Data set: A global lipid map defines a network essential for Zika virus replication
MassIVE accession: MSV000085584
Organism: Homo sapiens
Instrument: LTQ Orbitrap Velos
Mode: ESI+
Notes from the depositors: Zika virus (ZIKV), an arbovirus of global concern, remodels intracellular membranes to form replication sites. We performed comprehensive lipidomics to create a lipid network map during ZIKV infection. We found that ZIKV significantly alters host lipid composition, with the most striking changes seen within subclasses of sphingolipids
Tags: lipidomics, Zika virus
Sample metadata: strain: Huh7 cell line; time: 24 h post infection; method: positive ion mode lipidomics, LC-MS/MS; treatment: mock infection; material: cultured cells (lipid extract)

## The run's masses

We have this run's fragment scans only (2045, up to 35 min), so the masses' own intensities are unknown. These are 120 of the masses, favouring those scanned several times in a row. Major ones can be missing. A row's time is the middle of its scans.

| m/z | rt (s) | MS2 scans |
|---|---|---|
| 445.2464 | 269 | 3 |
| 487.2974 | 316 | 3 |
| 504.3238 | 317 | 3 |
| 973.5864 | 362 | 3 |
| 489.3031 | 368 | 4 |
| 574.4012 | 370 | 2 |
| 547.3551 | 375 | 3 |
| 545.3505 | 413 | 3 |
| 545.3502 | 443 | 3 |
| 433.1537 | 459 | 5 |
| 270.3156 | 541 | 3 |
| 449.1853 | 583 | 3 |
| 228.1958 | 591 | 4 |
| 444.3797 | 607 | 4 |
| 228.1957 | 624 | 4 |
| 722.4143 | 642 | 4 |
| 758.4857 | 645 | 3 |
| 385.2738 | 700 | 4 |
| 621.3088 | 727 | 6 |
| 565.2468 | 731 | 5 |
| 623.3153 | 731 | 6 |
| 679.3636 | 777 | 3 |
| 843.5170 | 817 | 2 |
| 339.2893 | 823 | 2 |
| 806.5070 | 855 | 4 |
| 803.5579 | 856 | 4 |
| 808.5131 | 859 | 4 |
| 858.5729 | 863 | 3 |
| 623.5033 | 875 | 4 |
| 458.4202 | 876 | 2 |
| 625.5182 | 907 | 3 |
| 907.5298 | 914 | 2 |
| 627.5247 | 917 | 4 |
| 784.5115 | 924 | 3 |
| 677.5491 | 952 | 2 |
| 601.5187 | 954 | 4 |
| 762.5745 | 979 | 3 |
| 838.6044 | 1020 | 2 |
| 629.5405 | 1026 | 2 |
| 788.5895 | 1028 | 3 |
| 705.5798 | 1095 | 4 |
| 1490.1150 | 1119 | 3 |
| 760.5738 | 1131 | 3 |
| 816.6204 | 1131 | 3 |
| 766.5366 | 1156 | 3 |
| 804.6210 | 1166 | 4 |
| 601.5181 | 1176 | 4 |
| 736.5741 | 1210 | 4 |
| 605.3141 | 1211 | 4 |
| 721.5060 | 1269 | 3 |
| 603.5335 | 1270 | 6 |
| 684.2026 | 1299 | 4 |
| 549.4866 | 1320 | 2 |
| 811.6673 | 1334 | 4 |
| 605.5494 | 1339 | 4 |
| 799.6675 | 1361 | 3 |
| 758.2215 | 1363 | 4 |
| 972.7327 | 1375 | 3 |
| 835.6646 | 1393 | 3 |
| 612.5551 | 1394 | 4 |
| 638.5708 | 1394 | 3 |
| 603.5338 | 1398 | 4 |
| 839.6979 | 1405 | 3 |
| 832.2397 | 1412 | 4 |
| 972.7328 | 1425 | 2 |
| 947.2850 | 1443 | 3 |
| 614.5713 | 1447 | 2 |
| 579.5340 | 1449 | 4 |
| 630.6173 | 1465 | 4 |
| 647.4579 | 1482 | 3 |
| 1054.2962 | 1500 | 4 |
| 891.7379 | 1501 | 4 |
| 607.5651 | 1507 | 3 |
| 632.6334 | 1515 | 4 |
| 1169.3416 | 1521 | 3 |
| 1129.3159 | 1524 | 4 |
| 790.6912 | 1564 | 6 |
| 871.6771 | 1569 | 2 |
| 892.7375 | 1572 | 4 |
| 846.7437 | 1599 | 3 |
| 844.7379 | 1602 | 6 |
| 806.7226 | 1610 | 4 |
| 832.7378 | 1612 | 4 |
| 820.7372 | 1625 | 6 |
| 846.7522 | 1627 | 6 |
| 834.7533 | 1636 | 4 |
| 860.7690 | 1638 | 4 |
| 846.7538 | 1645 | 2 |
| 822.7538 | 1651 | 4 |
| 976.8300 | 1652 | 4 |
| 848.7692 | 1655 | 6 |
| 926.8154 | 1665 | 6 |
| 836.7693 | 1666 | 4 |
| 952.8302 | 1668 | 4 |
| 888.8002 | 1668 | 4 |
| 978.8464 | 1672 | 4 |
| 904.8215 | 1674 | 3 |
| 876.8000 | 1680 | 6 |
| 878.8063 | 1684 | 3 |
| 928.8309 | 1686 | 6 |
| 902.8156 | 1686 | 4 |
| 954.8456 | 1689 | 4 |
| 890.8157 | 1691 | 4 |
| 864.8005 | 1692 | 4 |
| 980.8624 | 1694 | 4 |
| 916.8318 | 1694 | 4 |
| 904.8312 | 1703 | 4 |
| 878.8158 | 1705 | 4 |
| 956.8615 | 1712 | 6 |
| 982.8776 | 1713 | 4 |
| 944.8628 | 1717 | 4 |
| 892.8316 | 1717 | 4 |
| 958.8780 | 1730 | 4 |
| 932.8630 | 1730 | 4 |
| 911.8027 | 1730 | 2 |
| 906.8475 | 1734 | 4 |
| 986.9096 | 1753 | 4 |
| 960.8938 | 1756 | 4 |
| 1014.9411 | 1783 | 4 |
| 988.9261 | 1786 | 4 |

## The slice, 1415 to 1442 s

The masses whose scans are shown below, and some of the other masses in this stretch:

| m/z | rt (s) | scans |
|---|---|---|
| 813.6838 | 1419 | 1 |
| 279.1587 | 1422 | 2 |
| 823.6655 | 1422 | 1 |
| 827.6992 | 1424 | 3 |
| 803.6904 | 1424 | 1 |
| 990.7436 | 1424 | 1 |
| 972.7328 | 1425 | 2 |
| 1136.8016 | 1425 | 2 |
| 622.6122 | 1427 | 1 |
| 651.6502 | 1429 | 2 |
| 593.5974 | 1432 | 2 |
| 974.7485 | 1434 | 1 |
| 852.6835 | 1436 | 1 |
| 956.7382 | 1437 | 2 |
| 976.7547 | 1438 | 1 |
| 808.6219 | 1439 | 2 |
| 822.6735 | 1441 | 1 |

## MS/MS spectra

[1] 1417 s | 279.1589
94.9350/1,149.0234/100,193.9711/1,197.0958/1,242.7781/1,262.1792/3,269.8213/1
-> Likely formula C16H22O4 ([M+H]+, ion C16H23O4+). Class: Benzene and substituted derivatives.
Annotated peaks: 149.0234 C8H5O3+
Ranked candidates for C16H22O4 [M+H]+: 0.29 Diisobutyl phthalate, CC(C)COC(=O)c1ccccc1C(=O)OCC(C)C | 0.08 Dibutyl phthalate, CCCCOC(=O)c1ccccc1C(=O)OCCCC | 0.06 Octyl hydrogen phthalate, CCCCCCCCOC(=O)c1ccccc1C(=O)O | 0.57 other

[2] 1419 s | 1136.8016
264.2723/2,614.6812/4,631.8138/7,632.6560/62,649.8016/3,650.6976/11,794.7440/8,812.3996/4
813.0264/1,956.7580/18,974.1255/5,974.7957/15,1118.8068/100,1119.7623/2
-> Best ion formula, uncertain: C60H114NO18+.

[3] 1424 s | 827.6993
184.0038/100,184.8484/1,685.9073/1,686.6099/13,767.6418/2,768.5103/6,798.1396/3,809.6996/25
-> Best ion formula, uncertain: C48H96N2O6P+. This scan alone may not settle the call.

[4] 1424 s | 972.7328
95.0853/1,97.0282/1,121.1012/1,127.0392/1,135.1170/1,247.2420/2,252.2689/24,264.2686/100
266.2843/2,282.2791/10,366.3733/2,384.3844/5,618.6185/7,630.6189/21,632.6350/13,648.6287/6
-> Likely formula C54H101NO13 ([M+H]+, ion C54H102NO13+).
Annotated peaks: 252.2689 C17H34N+ | 264.2686 C18H34N+ | 282.2791 C18H36NO+ | 384.3844 C24H50NO2+ | 618.6185 C41H80NO2+ | 630.6189 C42H80NO2+ | 632.6350 C42H82NO2+ | 648.6287 C42H82NO3+

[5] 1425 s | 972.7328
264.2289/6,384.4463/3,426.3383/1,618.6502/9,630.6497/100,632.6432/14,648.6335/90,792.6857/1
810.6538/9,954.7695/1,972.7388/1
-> Best ion formula, uncertain: C54H102NO13+. This scan alone may not settle the call.

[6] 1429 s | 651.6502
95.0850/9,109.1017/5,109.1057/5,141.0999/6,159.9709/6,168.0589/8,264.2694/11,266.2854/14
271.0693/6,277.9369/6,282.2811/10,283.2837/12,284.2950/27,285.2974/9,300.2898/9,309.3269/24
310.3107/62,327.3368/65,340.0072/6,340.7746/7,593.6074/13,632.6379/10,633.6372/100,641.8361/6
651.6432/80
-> Reads as inorganic or metal-containing ion. This scan alone may not settle the call.

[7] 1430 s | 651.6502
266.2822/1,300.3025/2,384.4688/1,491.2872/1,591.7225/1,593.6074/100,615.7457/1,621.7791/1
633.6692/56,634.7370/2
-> Reads as inorganic or metal-containing ion. This scan alone may not settle the call.

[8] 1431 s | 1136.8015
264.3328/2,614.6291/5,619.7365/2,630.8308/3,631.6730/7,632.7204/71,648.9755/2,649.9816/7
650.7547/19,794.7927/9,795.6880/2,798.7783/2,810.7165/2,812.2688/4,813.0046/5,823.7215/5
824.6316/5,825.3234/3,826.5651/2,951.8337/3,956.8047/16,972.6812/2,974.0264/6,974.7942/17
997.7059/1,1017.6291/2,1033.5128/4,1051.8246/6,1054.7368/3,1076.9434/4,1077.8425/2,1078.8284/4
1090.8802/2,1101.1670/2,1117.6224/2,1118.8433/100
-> Best ion formula, uncertain: C60H114NO18+. This scan alone may not settle the call.

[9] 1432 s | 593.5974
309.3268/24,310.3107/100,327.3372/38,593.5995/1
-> Likely CCCCCCCCCCCCCCCCCC(=O)NCCNC(=O)CCCCCCCCCCCCCCCCC or a close isomer (C38H76N2O2, [M+H]+).
Annotated peaks: 309.3268 C20H41N2+ | 310.3107 C20H40NO+ | 327.3372 C20H43N2O+ | 593.5995 precursor

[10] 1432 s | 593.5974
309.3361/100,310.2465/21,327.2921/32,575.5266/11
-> Best ion formula, uncertain: C38H77N2O2+. This scan alone may not settle the call.

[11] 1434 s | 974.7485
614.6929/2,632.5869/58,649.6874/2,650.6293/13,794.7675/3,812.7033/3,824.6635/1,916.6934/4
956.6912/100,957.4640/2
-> Best ion formula, uncertain: C54H104NO13+. This scan alone may not settle the call. Some main peaks are unassigned, so the spectrum may be mixed.

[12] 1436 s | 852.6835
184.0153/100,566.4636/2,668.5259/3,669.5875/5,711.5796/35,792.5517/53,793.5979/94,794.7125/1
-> Best ion formula, uncertain: C50H95NO7P+. This scan alone may not settle the call.

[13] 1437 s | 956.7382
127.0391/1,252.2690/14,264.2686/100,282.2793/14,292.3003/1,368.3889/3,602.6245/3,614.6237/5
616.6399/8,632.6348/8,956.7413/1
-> Tentatively the lipid Hex2Cer 42:1;O2 (C54H103NO13, [M+H-H2O]+).
Annotated peaks: 252.2690 C17H34N+ | 264.2686 C18H34N+ | 282.2793 C18H36NO+ | 614.6237 C42H80NO+ | 616.6399 C42H82NO+ | 632.6348 C42H82NO2+ | 956.7413 precursor

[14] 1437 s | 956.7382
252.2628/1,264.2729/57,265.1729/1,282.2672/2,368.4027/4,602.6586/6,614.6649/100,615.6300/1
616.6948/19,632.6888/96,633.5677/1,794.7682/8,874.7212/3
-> The ion is C54H102NO12+. This scan alone may not settle the call.

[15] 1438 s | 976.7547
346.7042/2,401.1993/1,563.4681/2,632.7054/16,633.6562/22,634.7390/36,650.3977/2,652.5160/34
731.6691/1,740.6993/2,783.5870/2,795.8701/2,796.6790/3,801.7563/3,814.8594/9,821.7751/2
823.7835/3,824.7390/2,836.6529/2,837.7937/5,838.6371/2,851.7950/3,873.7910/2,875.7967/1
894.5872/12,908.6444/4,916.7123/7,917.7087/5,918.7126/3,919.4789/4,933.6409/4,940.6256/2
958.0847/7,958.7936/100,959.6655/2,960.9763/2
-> Best ion formula, uncertain: C54H104NO13+. What was isolated is the M+2 isotope of that ion.

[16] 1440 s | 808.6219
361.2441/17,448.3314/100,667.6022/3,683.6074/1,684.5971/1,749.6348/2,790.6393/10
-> The ion is C47H87NO7P+. This scan alone may not settle the call.

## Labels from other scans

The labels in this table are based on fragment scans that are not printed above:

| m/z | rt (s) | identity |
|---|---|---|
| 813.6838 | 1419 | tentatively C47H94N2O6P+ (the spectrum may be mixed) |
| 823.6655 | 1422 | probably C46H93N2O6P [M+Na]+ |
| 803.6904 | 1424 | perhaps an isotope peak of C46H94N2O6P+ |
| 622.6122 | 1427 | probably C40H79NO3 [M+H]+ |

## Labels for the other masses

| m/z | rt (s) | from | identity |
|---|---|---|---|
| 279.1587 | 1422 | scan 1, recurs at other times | probably C16H22O4 [M+H]+ (perhaps background, or a peak's tail) |
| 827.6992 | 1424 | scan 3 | tentatively C48H96N2O6P+ |
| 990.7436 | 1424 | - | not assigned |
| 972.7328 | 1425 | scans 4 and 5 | probably C54H101NO13 [M+H]+ |
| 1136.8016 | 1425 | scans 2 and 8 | tentatively C60H114NO18+ |
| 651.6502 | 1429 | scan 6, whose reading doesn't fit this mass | not assigned |
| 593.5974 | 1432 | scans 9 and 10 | likely CCCCCCCCCCCCCCCCCC(=O)NCCNC(=O)CCCCCCCCCCCCCCCCC or an isomer, C38H76N2O2 [M+H]+, usually a lab contaminant |
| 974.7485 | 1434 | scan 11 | tentatively C54H104NO13+ (the spectrum may be mixed) |
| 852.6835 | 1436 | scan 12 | tentatively C50H95NO7P+ |
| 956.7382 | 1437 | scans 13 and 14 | tentatively Hex2Cer 42:1;O2, C54H103NO13 [M+H-H2O]+ |
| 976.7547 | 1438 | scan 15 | perhaps an isotope peak of C54H104NO13+ |
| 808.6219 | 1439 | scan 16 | probably C47H87NO7P+ |
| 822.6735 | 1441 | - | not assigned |